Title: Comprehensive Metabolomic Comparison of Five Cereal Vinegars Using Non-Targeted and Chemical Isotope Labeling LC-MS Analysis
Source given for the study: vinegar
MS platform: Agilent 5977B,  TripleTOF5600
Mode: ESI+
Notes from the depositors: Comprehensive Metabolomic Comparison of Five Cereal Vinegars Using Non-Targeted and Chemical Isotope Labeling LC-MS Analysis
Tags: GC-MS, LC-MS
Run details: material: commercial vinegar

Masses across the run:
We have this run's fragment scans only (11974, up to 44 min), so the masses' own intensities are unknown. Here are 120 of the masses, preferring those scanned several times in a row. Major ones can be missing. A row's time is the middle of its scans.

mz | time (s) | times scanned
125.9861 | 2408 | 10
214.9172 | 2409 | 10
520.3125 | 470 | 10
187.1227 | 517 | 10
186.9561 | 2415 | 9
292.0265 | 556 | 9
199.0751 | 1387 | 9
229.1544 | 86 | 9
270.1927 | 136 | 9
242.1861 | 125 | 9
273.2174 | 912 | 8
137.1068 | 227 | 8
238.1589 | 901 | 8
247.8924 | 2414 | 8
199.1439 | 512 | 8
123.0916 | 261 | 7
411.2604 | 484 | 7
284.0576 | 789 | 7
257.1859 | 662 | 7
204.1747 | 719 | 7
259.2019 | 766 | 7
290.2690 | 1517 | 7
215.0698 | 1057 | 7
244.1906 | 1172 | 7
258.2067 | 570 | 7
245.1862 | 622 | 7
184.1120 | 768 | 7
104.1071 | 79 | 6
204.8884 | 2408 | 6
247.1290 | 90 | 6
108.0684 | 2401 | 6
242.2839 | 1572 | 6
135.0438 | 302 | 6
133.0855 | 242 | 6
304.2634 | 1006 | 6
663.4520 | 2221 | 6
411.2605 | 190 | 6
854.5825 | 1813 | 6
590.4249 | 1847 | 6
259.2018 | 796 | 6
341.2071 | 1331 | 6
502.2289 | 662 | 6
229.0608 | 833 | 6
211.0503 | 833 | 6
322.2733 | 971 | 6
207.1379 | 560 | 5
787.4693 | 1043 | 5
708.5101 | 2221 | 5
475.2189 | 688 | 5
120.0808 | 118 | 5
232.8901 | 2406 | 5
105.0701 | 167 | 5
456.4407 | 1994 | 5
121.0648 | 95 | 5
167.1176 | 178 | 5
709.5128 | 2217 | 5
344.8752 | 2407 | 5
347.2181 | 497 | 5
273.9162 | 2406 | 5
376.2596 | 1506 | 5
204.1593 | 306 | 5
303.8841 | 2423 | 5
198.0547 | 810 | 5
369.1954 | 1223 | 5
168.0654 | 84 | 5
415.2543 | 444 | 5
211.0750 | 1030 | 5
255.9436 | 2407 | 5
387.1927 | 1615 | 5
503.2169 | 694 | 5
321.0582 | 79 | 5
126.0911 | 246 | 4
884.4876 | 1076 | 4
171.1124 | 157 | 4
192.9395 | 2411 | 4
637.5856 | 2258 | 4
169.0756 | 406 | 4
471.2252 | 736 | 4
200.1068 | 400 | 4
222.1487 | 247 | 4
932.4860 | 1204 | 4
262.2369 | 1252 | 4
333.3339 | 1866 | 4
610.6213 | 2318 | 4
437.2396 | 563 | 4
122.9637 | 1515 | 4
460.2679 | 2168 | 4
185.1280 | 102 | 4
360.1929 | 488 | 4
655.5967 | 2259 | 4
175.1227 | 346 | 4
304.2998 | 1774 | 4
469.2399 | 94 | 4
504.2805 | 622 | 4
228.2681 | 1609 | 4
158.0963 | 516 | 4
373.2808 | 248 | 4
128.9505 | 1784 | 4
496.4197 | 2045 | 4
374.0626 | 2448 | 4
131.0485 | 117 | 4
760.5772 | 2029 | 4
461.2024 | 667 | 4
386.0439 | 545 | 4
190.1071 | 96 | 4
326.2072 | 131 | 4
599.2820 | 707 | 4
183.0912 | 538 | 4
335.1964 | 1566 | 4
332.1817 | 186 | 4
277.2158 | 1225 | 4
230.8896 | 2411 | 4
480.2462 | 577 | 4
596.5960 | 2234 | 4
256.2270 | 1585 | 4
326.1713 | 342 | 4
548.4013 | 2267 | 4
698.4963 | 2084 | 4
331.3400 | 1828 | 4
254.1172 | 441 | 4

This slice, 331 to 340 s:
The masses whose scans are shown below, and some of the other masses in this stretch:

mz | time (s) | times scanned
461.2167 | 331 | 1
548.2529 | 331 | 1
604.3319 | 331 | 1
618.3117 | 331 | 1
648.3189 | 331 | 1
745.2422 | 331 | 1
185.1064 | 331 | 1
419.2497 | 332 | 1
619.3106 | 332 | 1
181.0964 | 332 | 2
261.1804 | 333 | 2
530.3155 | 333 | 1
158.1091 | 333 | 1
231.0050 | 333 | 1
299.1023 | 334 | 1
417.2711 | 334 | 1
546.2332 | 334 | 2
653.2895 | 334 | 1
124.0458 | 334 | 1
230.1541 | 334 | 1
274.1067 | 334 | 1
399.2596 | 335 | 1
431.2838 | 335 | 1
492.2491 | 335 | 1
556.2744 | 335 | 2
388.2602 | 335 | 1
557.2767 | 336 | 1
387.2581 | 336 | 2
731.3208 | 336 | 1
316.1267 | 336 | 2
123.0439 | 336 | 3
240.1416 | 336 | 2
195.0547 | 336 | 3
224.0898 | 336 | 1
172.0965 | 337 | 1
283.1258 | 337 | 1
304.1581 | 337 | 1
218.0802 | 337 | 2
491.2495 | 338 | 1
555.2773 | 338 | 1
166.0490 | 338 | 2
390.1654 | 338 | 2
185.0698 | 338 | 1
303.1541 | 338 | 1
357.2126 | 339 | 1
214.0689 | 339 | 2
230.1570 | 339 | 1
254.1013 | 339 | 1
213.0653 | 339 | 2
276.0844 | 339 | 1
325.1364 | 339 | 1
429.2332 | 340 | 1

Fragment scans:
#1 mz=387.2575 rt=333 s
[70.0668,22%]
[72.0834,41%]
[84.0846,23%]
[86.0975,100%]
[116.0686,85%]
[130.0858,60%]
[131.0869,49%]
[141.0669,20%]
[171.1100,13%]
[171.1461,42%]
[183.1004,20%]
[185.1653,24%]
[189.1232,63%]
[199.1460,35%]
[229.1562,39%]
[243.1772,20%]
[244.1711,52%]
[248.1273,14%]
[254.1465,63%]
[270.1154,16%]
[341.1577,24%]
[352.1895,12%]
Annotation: C18H35N4O5+; most likely C18H34N4O5 as [M+H]+. No structure assigned. This scan alone may not settle the call.

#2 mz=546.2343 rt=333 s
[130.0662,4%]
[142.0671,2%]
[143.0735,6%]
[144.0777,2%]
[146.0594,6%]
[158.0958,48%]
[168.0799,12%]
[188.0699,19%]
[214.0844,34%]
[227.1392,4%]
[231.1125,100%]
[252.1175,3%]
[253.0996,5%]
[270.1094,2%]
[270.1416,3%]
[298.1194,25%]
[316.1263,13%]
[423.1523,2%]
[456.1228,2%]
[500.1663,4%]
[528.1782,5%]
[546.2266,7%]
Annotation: C29H32N5O6+; most likely C29H31N5O6 as [M+H]+. No structure assigned.

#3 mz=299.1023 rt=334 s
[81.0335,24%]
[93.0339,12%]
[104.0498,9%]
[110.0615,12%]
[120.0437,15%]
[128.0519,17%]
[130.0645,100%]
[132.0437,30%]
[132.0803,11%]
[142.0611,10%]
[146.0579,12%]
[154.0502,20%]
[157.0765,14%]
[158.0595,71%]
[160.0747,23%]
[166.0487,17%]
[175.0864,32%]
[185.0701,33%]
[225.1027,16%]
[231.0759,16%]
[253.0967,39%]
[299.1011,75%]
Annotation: C16H15N2O4+; most likely C16H14N2O4 as [M+H]+. No structure assigned.
Ranked candidates for C16H14N2O4 [M+H]+:
- O=C(O)C1CC2(C(=O)Nc3ccccc32)C(c2ccco2)N1 (in silico): 13%
- something else: 87%

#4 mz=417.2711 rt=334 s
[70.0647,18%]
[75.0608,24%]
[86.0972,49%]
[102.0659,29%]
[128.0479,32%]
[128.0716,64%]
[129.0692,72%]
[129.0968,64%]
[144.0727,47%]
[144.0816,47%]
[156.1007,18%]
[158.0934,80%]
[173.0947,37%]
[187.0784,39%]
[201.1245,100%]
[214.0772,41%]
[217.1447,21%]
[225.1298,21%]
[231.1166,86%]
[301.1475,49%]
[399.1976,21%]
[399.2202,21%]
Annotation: Ion formula probably C19H37N4O6+. This ion alone may not settle the call.

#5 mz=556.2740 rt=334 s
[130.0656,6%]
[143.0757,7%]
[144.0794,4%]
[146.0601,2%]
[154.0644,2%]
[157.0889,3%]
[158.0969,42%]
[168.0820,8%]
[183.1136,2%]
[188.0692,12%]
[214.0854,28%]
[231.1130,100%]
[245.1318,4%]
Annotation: By mass alone: 158.0969 C11H12N+, 130.0656 C9H8N+.

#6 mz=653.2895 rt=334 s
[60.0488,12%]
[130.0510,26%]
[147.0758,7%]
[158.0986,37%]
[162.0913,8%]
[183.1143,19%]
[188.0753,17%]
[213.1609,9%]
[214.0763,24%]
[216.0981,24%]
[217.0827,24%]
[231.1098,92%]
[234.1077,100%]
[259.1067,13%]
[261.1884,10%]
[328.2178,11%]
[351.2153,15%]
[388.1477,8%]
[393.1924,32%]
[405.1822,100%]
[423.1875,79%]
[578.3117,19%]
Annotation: By mass alone: 147.0758 C5H11N2O3+, 130.0510 C5H8NO3+.

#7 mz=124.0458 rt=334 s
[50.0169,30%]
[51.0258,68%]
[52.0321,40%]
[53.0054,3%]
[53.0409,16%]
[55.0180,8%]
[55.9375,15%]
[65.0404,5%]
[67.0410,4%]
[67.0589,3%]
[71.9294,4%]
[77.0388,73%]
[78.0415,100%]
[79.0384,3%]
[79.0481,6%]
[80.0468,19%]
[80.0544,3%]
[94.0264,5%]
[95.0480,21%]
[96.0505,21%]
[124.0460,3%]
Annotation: Neutral losses: CO to 96.0505, CH2O2 to 78.0415.

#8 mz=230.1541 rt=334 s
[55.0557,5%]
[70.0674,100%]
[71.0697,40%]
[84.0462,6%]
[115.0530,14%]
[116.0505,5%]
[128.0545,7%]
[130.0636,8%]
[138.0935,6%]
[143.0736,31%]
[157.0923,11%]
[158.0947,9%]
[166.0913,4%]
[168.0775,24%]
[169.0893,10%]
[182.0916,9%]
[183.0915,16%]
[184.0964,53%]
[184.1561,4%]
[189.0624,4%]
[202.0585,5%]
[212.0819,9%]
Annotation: Ion formula probably C15H20NO+. Some main peaks are unassigned, so the spectrum may be mixed.

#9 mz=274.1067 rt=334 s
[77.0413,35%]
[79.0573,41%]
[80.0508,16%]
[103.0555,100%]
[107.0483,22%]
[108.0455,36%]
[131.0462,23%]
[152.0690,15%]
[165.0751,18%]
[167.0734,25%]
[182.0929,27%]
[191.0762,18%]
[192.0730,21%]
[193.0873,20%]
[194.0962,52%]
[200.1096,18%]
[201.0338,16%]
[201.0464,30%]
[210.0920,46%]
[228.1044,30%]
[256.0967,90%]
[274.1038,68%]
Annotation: Neutral losses: H2O to 256.0967, CH2O2 + H2O to 210.0920. By mass alone: 108.0455 C6H6NO+, 103.0555 C8H7+. Candidate ion formulas, none certain: C15H16NO4+ 0.96. Top candidate: [M+H]+ of C15H15NO4.

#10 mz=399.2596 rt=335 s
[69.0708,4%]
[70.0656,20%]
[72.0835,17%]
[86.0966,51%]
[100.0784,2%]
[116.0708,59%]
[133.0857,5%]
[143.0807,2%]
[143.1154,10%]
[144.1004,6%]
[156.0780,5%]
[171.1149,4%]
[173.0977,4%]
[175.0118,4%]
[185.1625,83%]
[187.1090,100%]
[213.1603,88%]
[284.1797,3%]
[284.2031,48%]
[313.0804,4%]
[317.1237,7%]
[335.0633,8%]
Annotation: C19H35N4O5+; most likely C19H34N4O5 as [M+H]+. No structure assigned. Likely class: Polypeptides.
Ranked candidates for C19H34N4O5 [M+H]+:
- CCC(C)C(N)C(=O)NC(C(=O)NC(C)C(=O)N1CCCC1C(=O)O)C(C)C (in silico): 6%
- CC(C)CC(N)C(=O)NC(C(=O)NC(C)C(=O)N1CCCC1C(=O)O)C(C)C (in silico): 6%
- something else: 88%

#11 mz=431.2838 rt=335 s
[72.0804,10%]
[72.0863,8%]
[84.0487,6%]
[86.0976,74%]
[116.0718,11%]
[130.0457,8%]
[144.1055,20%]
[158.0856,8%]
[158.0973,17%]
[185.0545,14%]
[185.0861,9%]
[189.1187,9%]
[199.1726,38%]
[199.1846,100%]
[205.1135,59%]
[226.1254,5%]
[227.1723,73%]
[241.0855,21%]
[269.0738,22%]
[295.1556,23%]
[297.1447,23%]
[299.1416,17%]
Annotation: By mass alone: 158.0973 C11H12N+, 116.0718 C5H10NO2+, 86.0976 C5H12N+, 72.0804 C4H10N+.

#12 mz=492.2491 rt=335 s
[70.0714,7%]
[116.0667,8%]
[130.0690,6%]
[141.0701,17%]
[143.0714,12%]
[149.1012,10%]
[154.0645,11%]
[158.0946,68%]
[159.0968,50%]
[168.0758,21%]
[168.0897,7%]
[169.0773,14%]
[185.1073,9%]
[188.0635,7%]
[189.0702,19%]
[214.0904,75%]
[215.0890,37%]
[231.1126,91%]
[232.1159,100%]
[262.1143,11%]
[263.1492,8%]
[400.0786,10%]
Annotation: By mass alone: 143.0714 C7H11O3+, 141.0701 C11H9+.

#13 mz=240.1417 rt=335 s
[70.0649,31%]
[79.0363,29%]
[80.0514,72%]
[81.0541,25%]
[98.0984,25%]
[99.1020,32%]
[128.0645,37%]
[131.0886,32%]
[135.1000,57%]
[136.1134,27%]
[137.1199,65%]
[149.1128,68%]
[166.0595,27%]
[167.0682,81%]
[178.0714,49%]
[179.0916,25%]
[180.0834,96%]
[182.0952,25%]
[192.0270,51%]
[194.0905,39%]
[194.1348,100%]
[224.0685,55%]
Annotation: By mass alone: 136.1134 C9H14N+, 70.0649 C4H8N+.

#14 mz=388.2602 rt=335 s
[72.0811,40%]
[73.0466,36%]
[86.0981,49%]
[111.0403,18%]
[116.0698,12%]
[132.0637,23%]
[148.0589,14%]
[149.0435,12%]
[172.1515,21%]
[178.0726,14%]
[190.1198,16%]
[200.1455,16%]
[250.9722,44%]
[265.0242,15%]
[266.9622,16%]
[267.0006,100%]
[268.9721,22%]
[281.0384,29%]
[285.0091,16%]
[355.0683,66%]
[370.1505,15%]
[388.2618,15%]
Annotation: By mass alone: 116.0698 C5H10NO2+, 72.0811 C4H10N+.

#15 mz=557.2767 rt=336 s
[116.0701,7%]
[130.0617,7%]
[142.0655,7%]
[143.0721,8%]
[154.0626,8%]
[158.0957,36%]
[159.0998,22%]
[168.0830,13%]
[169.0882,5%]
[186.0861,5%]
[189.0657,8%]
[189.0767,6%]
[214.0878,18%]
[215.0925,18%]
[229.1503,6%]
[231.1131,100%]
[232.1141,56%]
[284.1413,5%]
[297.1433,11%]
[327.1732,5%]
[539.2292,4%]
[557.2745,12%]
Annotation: By mass alone: 142.0655 C10H8N+, 116.0701 C5H10NO2+.

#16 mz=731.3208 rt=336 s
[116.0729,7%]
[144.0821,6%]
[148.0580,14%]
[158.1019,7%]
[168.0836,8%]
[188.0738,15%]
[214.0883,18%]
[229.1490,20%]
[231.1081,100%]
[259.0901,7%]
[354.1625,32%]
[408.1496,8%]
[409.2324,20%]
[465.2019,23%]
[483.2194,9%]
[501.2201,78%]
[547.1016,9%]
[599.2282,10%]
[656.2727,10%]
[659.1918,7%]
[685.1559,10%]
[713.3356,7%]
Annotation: Level 4: C36H40F2N10O5 | [M+H]+.

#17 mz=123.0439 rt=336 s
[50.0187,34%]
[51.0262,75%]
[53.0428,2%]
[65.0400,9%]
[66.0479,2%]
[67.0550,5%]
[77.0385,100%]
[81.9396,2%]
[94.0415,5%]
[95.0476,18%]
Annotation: Neutral losses: CH2O2 to 77.0385. Composition C7H7O2+; not identified further.

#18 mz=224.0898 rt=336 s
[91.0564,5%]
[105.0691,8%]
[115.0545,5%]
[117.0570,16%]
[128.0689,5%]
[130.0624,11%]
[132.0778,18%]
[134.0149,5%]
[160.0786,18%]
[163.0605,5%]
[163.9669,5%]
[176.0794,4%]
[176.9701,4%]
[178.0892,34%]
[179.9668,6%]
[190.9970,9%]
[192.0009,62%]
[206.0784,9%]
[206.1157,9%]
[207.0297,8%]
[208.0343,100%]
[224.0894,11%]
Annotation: Ion formula probably C11H14NO4+. This spectrum alone may not be enough to confirm it. Some main peaks are unassigned, so the spectrum may be mixed.

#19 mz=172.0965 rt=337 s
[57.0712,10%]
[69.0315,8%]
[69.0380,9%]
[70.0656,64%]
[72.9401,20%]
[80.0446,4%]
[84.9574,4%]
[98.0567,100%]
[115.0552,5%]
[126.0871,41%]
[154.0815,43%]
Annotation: C8H14NO3+; most likely C8H13NO3 as [M+H]+. No structure assigned. Some main peaks are unassigned, so the spectrum may be mixed.

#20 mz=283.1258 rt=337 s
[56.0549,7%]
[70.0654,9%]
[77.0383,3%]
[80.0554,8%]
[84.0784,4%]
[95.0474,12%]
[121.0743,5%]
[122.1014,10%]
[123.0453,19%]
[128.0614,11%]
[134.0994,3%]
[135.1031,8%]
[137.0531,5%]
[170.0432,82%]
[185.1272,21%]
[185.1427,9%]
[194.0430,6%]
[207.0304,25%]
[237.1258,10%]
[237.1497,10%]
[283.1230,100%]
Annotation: By mass alone: 70.0654 C4H8N+.

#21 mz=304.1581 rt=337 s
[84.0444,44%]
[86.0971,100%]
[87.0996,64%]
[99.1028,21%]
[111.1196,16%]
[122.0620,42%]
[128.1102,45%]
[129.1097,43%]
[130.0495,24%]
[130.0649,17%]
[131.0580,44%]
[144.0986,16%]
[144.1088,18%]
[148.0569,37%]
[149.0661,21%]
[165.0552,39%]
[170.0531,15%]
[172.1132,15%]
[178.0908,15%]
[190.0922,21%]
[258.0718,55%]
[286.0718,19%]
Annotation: By mass alone: 172.1132 C12H14N+, 130.0649 C9H8N+, 130.0495 C5H8NO3+, 86.0971 C5H12N+, 84.0444 C4H6NO+.

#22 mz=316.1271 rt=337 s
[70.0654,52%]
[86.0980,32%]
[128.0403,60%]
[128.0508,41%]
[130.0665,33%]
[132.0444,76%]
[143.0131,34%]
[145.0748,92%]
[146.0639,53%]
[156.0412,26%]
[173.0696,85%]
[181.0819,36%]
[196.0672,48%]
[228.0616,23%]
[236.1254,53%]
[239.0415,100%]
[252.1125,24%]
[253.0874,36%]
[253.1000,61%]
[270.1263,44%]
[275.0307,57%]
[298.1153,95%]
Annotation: Neutral losses: CH2O2 + H2O to 252.1125. Composition C16H18N3O4+; not identified further. This scan alone may not settle the call.

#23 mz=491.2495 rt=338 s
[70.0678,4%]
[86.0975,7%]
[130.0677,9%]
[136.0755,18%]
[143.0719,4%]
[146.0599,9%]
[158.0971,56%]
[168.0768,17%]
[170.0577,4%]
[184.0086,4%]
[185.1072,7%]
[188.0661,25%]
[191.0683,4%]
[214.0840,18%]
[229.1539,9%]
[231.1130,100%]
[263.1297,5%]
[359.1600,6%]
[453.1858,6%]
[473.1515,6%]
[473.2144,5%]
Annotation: By mass alone: 158.0971 C11H12N+, 86.0975 C5H12N+.

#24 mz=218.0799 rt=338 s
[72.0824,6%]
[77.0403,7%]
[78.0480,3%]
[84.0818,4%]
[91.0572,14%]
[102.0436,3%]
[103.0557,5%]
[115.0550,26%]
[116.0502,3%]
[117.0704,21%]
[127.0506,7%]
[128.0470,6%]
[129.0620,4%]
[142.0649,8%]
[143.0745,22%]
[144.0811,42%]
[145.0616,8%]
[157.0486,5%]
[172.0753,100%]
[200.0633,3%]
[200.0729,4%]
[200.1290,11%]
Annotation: Neutral losses: CH2O2 to 172.0753, C2H2O3 to 144.0811. By mass alone: 144.0811 C10H10N+, 142.0649 C10H8N+, 117.0704 C9H9+. Candidate ion formulas, none certain: C12H12NO3+ 0.97. Top candidate: [M+H]+ of C12H11NO3.

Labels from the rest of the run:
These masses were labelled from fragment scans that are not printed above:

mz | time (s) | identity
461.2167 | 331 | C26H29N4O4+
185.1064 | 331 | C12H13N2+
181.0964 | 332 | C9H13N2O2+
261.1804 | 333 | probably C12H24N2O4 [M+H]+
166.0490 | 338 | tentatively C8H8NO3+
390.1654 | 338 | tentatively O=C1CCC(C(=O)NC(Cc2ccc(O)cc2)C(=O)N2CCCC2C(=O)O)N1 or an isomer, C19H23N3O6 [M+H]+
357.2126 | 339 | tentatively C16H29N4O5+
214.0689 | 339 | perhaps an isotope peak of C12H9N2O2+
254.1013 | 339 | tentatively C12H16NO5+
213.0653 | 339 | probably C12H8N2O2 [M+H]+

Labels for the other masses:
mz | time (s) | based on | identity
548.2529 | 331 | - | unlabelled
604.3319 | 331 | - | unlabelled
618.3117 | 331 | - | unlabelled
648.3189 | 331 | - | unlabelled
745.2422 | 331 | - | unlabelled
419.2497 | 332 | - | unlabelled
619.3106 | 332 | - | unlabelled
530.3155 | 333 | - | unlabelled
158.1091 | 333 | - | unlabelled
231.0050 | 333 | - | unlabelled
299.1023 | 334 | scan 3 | probably C16H14N2O4 [M+H]+
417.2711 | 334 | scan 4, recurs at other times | tentatively C19H37N4O6+ (perhaps background, or a peak's tail)
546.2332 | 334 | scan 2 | probably C29H31N5O6 [M+H]+
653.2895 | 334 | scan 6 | unlabelled
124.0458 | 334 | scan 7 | unlabelled
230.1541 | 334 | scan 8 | tentatively C15H20NO+ (the spectrum may be mixed)
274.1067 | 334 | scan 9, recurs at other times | unlabelled (perhaps background, or a peak's tail)
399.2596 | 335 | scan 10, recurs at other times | probably C19H34N4O5 [M+H]+ (perhaps background, or a peak's tail)
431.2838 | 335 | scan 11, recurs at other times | unlabelled (perhaps background, or a peak's tail)
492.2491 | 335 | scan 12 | unlabelled
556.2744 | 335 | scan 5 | unlabelled
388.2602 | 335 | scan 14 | unlabelled
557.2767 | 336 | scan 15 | unlabelled
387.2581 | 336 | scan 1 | probably C18H34N4O5 [M+H]+
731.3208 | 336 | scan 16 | probably C36H40F2N10O5 [M+H]+
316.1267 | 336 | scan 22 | probably C16H18N3O4+
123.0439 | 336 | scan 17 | probably C7H7O2+
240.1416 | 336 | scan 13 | unlabelled
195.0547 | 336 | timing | probably [M+H-H2O]+ of the molecule that gives 213.0653 (C12H8N2O2)
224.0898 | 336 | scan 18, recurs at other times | tentatively C11H14NO4+ (the spectrum may be mixed) (perhaps background, or a peak's tail)
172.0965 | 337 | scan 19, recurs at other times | probably C8H13NO3 [M+H]+ (the spectrum may be mixed) (perhaps background, or a peak's tail)
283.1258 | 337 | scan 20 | unlabelled
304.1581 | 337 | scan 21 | unlabelled
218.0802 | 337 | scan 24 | unlabelled
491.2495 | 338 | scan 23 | unlabelled
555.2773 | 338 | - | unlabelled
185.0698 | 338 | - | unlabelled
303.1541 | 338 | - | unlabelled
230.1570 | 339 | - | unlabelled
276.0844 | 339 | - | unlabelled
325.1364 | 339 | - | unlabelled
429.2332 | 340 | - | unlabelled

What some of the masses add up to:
- At 339 s, 2 masses probably come from one molecule, C12H8N2O2: 213.0653 [M+H]+ and 195.0547 [M+H-H2O]+.